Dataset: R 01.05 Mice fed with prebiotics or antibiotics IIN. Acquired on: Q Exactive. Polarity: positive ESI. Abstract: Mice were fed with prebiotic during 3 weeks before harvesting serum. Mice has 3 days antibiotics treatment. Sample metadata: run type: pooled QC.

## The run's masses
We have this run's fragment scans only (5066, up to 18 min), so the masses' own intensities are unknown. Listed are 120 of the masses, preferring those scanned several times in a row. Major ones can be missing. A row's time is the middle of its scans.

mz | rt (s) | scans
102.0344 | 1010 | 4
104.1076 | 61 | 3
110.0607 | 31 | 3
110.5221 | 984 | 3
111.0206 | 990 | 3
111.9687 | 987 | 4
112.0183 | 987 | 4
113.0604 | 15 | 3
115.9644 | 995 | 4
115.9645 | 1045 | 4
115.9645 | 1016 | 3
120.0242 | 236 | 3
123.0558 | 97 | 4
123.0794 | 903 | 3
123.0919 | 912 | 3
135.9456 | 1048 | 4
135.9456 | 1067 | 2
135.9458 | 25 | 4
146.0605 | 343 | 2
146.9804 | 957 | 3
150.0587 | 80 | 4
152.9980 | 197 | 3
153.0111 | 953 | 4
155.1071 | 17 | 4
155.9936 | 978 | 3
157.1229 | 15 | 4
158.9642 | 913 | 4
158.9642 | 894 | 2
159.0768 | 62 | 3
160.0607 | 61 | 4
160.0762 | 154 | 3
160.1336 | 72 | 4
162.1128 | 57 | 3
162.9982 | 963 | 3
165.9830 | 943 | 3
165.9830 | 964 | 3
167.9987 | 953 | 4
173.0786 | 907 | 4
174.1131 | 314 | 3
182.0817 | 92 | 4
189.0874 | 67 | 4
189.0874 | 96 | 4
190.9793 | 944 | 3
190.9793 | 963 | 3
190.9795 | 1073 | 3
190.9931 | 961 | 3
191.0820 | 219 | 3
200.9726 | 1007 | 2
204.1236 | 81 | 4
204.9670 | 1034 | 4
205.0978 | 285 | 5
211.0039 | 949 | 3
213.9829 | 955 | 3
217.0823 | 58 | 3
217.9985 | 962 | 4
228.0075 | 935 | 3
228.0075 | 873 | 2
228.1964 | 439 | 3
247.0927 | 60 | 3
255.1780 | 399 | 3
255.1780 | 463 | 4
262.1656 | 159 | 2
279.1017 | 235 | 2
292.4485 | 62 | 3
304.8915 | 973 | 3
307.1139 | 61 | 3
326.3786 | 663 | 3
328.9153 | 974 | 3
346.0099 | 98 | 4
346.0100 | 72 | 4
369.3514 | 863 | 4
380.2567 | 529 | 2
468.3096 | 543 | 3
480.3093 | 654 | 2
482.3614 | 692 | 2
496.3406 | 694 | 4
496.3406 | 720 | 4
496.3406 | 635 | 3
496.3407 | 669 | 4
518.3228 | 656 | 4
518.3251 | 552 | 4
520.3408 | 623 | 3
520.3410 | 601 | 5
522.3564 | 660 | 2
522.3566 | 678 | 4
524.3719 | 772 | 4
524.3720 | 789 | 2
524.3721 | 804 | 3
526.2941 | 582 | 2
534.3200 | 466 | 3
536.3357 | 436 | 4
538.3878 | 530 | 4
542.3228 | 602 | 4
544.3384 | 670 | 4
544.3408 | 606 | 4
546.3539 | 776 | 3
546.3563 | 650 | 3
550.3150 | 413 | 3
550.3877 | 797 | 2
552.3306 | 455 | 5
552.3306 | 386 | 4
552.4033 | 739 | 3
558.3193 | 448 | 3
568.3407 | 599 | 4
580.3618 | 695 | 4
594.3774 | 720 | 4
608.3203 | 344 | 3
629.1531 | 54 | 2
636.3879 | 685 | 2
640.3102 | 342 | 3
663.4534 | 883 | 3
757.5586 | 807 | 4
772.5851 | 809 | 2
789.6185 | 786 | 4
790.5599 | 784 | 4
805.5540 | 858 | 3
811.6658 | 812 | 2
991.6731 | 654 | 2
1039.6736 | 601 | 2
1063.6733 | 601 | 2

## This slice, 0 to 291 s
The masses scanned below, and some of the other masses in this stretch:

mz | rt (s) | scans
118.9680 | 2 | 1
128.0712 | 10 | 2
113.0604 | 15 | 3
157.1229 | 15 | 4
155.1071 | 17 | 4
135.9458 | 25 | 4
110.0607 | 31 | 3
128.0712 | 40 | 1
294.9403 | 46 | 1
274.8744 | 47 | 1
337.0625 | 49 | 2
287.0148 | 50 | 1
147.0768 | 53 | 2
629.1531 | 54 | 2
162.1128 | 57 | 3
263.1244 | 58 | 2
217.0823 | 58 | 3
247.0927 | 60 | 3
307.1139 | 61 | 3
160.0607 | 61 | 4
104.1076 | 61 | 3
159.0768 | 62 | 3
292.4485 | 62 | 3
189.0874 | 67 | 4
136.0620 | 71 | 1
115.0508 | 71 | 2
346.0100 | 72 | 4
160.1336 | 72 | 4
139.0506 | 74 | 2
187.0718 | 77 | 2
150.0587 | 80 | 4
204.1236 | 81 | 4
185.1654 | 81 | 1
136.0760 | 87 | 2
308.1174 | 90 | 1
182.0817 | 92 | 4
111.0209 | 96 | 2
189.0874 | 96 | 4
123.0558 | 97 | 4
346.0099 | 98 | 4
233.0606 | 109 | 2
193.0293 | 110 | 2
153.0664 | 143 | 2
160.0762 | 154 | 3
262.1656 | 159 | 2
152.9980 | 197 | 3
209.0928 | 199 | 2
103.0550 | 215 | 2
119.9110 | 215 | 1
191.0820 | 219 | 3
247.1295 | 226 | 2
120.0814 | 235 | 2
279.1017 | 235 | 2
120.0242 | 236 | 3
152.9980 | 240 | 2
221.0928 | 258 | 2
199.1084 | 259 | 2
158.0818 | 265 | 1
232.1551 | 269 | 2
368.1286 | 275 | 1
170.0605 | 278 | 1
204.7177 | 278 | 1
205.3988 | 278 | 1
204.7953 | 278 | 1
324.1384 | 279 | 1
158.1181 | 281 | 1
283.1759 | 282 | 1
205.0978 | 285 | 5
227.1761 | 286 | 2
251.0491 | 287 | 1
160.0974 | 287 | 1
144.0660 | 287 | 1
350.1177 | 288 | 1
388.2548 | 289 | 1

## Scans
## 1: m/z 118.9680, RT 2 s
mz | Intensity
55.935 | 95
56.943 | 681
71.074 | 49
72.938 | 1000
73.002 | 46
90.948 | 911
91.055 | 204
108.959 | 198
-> Reads as inorganic or metal-containing ion. Estimated probability 0.80.

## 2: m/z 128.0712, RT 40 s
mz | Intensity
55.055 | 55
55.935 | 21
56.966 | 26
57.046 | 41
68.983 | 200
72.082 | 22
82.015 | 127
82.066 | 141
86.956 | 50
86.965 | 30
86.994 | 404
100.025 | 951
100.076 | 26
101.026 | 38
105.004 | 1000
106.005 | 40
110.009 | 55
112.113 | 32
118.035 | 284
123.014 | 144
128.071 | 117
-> Ion formula probably C6H10NO2+. Some main peaks are unassigned, so the spectrum may be mixed.

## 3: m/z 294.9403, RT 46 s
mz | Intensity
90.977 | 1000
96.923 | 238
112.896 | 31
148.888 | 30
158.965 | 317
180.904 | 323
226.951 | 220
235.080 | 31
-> Reads as salt cluster ion. Estimated probability 0.80.

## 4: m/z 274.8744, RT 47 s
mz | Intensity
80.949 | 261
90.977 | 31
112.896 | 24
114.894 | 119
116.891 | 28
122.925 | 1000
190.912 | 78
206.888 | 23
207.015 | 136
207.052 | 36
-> Reads as inorganic or metal-containing ion. Estimated probability 0.80.

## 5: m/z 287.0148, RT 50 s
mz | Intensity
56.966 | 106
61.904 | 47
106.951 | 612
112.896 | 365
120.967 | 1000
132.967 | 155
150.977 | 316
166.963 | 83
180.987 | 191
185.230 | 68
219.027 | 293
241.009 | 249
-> Reads as inorganic or metal-containing ion. Estimated probability 0.80.

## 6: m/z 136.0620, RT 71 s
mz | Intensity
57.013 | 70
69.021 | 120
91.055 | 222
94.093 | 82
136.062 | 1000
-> Ion formula probably C5H6N5+.

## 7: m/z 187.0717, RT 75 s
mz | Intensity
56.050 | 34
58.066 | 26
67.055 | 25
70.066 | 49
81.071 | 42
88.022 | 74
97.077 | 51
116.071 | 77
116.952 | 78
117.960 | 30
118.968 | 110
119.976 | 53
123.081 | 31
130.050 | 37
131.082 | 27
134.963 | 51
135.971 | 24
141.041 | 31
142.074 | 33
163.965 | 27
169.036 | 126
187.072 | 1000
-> Ion formula C7H11N2O4+; adduct and structure open. This scan alone may not settle the call.

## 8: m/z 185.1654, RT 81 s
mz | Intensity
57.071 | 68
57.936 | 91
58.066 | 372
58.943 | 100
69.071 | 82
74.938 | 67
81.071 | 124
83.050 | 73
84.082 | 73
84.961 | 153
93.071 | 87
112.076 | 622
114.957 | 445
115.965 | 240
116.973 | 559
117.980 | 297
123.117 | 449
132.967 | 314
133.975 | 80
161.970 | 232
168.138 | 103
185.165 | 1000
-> Ion formula C10H21N2O+; adduct and structure open.

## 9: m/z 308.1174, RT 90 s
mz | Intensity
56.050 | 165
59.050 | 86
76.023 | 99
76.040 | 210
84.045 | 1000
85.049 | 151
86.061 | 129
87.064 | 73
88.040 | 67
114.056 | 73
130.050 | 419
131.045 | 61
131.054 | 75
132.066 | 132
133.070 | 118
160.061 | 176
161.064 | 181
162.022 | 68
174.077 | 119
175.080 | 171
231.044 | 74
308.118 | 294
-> Ion formula probably C11H19N2O8+. What was isolated is the M+1 isotope of that ion. Estimated probability 0.65.

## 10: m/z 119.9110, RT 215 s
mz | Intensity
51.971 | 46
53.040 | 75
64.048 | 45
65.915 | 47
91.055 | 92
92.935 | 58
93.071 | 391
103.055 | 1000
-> Unknown.

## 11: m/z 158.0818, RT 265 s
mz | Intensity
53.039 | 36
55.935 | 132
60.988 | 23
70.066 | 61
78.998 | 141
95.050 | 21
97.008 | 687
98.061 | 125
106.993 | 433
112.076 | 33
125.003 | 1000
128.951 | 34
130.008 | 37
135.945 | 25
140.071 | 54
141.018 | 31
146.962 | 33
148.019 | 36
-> Ion C7H12NO3+, likely [M+H]+ of C7H11NO3; structure open. Some main peaks are unassigned, so the spectrum may be mixed.

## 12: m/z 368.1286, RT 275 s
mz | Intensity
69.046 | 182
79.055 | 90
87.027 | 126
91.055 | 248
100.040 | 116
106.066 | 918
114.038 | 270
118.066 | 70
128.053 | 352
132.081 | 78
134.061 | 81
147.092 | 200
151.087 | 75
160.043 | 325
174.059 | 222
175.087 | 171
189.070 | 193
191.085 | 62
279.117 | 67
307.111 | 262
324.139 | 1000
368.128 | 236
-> Tentatively CC1(C)SC(C(NC(=O)C(N)c2ccccc2)C(=O)O)NC1C(=O)O or a related isomer (C16H21N3O5S, [M+H]+). Estimated probability 0.57. Likely class: Carboxylic acids and derivatives.
Peak assignments: 69.046 C3H5N2+; 79.055 C6H7+; 87.027 C4H7S+; 91.055 C7H7+; 100.040 C4H6NO2+; 106.066 C7H8N+; 114.038 C5H8NS+; 118.066 C8H8N+; 128.053 C6H10NS+; 132.081 C9H10N+; 134.061 C8H8NO+; 147.092 C9H11N2+; 151.087 C8H11N2O+; 160.043 C6H10NO2S+; 174.059 C7H12NO2S+; 175.087 C10H11N2O+; 189.070 C7H13N2O2S+; 279.117 C14H19N2O2S+ loss of C2H3NO3; 324.139 C15H22N3O3S+ loss of CO2; 368.128 precursor

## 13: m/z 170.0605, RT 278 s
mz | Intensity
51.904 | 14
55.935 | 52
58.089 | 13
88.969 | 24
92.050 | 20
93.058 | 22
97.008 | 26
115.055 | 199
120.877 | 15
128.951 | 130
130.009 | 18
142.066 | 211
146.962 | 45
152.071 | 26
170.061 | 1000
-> Ion formula C11H8NO+; adduct and structure open. May be an in-source fragment. Estimated probability 1.00.
Peak assignments: 115.055 C9H7+ loss of C2HNO; 142.066 C10H8N+ loss of CO; 170.061 precursor

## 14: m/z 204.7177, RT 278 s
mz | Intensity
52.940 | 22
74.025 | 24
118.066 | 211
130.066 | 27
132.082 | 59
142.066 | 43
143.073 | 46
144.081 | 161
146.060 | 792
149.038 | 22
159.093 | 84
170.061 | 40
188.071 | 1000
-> No confident match or formula.

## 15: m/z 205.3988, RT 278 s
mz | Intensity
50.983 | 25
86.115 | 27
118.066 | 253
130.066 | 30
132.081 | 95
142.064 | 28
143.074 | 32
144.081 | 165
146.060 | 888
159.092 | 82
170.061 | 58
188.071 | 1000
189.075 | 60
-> Not annotated.

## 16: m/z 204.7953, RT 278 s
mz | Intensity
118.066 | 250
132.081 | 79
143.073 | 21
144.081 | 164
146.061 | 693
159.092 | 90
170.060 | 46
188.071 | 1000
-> No confident match or formula.

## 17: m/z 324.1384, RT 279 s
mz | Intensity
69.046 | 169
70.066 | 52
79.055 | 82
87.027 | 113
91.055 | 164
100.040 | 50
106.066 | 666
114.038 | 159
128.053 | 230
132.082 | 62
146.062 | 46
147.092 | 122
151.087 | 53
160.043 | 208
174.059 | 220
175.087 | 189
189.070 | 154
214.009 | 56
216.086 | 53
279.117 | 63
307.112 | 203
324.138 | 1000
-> [M+H]+ of C15H21N3O3S; best candidate, uncertain: CC1(C)SC(CNC(=O)C(N)c2ccccc2)NC1C(=O)O. Estimated probability 0.68. Likely class: Carboxylic acids and derivatives.
Peak assignments: 69.046 C3H5N2+; 70.066 C4H8N+; 79.055 C6H7+; 87.027 C4H7S+; 91.055 C7H7+; 100.040 C4H6NO2+; 106.066 C7H8N+; 114.038 C5H8NS+; 128.053 C6H10NS+; 132.082 C9H10N+; 146.062 C9H8NO+; 147.092 C9H11N2+; 151.087 C8H11N2O+; 160.043 C6H10NO2S+; 174.059 C7H12NO2S+; 175.087 C10H11N2O+; 189.070 C7H13N2O2S+; 216.086 C13H14NS+; 279.117 C14H19N2O2S+ loss of CH3NO; 324.138 precursor
Possible structures for C15H21N3O3S [M+H]+ (probability): CC1(C)SC(CNC(=O)C(N)c2ccccc2)NC1C(=O)O: 68%; something else: 32%

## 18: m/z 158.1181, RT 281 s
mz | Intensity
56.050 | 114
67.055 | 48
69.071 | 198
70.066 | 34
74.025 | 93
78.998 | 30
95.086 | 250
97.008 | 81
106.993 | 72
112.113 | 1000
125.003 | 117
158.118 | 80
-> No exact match. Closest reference: 2-amino-3-hydroxynonanoic acid, CCCCCCC(O)C(N)C(=O)O ([M+H-H2O]+ 172.1332), shifted by -14.0157 (-CH2). That gives C8H16NO2+. The link is tentative.
Peak assignments: 56.050 C3H6N+; 67.055 C5H7+ loss of C3H9NO2; 69.071 C5H9+ loss of C3H7NO2; 70.066 C4H8N+ loss of C4H8O2; 74.025 C2H4NO2+ loss of C6H12; 95.086 C7H11+ loss of CH5NO2; 112.113 C7H14N+ loss of CH2O2; 158.118 precursor

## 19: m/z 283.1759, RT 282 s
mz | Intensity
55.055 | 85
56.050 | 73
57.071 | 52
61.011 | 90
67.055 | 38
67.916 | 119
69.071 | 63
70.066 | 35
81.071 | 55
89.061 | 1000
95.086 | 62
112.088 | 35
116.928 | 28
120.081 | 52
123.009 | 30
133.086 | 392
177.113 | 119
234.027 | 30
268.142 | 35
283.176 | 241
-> [M+H]+ of C12H26O7, probably Hexaethylene glycol, OCCOCCOCCOCCOCCOCCO. Estimated probability 0.90. Likely class: Organooxygen compounds.
Peak assignments: 55.055 C4H7+; 57.071 C4H9+; 69.071 C5H9+; 81.071 C6H9+; 89.061 C4H9O2+; 95.086 C7H11+; 133.086 C6H13O3+; 177.113 C8H17O4+; 283.176 precursor
Possible structures for C12H26O7 [M+H]+ (probability): Hexaethylene glycol, OCCOCCOCCOCCOCCOCCO: 90%; something else: 10%

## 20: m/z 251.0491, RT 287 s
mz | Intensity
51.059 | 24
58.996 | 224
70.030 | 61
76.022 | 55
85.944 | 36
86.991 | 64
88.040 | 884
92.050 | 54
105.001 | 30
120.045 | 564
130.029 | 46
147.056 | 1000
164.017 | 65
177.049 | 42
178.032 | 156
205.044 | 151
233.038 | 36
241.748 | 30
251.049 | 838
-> Ion C11H11N2O3S+, likely [M+H]+ of C11H10N2O3S; structure open. Estimated probability 0.99.
Peak assignments: 58.996 C2H3S+; 70.030 C3H4NO+; 76.022 C2H6NS+; 86.991 C3H3OS+; 88.040 C3H6NO2+; 92.050 C6H6N+; 120.045 C7H6NO+; 147.056 C8H7N2O+; 164.017 C8H6NOS+ loss of C3H5NO2; 177.049 C9H9N2S+ loss of C2H2O3; 178.032 C9H8NOS+ loss of C2H3NO2; 205.044 C10H9N2OS+ loss of CH2O2; 251.049 precursor
Possible structures for C11H10N2O3S [M+H]+ (probability): O=C(O)C1CSC2(N1)C(=O)Nc1ccccc12: 26%; O=C(O)C1CSC2Nc3ccccc3C(=O)N21 (in silico): 9%; something else: 65%

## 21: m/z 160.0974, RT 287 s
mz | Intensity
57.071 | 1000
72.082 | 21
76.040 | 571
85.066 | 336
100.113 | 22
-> Ion C7H14NO3+, likely [M+H]+ of C7H13NO3; structure open. Estimated probability 0.99. Likely class: Carboxylic acids and derivatives.
Peak assignments: 57.071 C4H9+; 76.040 C2H6NO2+ loss of C5H8O; 85.066 C5H9O+ loss of C2H5NO2
Possible structures for C7H13NO3 [M+H]+ (probability): Gly-C5:0, CCCCC(=O)NCC(=O)O: 21%; Isovalerylglycine, CC(C)CC(=O)NCC(=O)O: 8%; something else: 71%

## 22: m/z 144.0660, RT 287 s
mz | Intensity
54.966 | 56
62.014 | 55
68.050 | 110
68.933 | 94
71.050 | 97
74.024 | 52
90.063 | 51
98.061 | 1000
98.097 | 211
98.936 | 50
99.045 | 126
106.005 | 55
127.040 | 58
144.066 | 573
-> Ion formula C6H10NO3+; adduct and structure open. May be an in-source fragment. Estimated probability 0.99.
Peak assignments: 68.050 C4H6N+ loss of C2H4O3; 71.050 C4H7O+ loss of C2H3NO2; 74.024 C2H4NO2+ loss of C4H6O; 98.061 C5H8NO+ loss of CH2O2; 99.045 C5H7O2+ loss of CH3NO; 127.040 C6H7O3+ loss of NH3; 144.066 precursor

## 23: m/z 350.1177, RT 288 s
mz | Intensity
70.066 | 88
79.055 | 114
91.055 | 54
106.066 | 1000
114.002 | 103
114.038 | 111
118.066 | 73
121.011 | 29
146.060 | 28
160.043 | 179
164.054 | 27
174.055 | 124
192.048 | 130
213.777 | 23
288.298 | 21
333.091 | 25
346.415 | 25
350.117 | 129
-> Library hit: Ampicillin; C16H19N3O4S; [M+H]+; CC1(C)SC2C(N=C(O)C(N)c3ccccc3)C(=O)N2C1C(=O)O. No standard was run, so an isomer is possible. (Lactams).
Peak assignments: 70.066 C4H8N+; 79.055 C6H7+; 91.055 C7H7+ benzyl/tropylium; 106.066 C7H8N+; 114.002 C4H4NOS+; 114.038 C5H8NS+; 118.066 C8H8N+; 121.011 C7H5S+; 146.060 C9H8NO+; 160.043 C6H10NO2S+; 164.054 C9H10NS+; 192.048 C10H10NOS+; 350.117 precursor

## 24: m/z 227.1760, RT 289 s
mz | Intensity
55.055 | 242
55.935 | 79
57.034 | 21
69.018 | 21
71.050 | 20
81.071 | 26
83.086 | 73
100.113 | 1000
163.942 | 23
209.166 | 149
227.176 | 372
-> Ion formula C12H23N2O2+; adduct and structure open. Estimated probability 1.00.
Peak assignments: 55.055 C4H7+; 83.086 C6H11+; 100.113 C6H14N+; 209.166 C12H21N2O+ loss of H2O; 227.176 precursor

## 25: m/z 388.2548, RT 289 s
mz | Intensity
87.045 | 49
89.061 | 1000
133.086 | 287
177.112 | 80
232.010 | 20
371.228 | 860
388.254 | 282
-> [M+NH4]+ of C16H34O9: Octaethylene glycol, OCCOCCOCCOCCOCCOCCOCCOCCO. Estimated probability 0.92. Likely class: Organooxygen compounds.
Peak assignments: 87.045 C4H7O2+; 89.061 C4H9O2+; 133.086 C6H13O3+; 177.112 C8H17O4+; 371.228 C16H35O9+ loss of NH3; 388.254 precursor
Possible structures for C16H34O9 [M+NH4]+ (probability): Octaethylene glycol, OCCOCCOCCOCCOCCOCCOCCOCCO: 92%; something else: 8%

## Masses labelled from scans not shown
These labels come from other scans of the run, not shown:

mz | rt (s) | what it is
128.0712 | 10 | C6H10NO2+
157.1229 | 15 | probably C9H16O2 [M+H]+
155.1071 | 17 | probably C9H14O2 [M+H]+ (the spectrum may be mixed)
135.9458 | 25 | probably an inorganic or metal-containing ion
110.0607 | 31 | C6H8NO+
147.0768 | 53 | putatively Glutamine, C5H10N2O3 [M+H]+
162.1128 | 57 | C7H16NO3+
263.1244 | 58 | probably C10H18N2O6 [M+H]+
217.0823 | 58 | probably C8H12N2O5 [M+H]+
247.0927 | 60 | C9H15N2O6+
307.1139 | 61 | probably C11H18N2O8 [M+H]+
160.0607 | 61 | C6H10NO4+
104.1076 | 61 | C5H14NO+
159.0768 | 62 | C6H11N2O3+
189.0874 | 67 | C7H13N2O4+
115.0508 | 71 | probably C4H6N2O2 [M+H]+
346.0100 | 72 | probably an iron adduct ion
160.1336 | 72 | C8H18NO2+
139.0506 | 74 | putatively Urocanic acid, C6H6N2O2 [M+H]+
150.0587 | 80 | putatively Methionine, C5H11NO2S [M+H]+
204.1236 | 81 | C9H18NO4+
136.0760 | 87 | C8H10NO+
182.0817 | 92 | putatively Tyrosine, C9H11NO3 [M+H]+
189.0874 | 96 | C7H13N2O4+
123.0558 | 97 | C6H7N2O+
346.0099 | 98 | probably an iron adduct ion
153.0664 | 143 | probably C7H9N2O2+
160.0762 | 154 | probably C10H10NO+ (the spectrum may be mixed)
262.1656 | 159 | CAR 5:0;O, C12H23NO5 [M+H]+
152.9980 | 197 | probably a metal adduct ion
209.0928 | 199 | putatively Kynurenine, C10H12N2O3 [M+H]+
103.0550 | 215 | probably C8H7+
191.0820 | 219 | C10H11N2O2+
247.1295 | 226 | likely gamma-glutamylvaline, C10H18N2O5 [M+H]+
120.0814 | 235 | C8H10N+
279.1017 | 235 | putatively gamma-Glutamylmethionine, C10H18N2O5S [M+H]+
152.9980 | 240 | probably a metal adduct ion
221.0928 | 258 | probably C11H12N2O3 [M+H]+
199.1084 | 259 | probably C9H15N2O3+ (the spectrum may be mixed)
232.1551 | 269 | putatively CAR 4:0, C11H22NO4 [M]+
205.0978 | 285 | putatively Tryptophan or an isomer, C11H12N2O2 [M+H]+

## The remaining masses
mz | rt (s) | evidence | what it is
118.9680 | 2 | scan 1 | probably an inorganic or metal-containing ion
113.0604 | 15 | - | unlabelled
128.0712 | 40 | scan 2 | tentatively C6H10NO2+ (the spectrum may be mixed)
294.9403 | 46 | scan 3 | probably a salt cluster ion
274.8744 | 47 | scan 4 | probably an inorganic or metal-containing ion
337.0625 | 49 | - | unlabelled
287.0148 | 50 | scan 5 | probably an inorganic or metal-containing ion
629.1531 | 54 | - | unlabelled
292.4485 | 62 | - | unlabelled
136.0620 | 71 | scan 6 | tentatively C5H6N5+
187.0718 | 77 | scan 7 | probably C7H11N2O4+
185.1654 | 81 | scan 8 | probably C10H21N2O+
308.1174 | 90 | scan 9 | perhaps an isotope peak of C11H19N2O8+
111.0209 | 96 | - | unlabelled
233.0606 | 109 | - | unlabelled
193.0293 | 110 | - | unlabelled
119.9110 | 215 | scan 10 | unlabelled
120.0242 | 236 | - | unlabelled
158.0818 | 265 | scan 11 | probably C7H11NO3 [M+H]+ (the spectrum may be mixed)
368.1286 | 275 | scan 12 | tentatively CC1(C)SC(C(NC(=O)C(N)c2ccccc2)C(=O)O)NC1C(=O)O or an isomer, C16H21N3O5S [M+H]+
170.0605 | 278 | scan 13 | C11H8NO+
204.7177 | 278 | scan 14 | unlabelled
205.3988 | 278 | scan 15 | unlabelled
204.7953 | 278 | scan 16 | unlabelled
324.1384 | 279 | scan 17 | tentatively CC1(C)SC(CNC(=O)C(N)c2ccccc2)NC1C(=O)O, C15H21N3O3S [M+H]+
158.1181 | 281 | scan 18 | C8H16NO2+
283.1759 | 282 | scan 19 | likely Hexaethylene glycol, C12H26O7 [M+H]+, usually a lab contaminant
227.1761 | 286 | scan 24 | C12H23N2O2+
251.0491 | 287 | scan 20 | probably C11H10N2O3S [M+H]+
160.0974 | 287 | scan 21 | probably C7H13NO3 [M+H]+
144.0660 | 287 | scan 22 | C6H10NO3+
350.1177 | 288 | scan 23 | putatively Ampicillin, C16H19N3O4S [M+H]+
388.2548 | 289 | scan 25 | Octaethylene glycol, C16H34O9 [M+NH4]+, usually a lab contaminant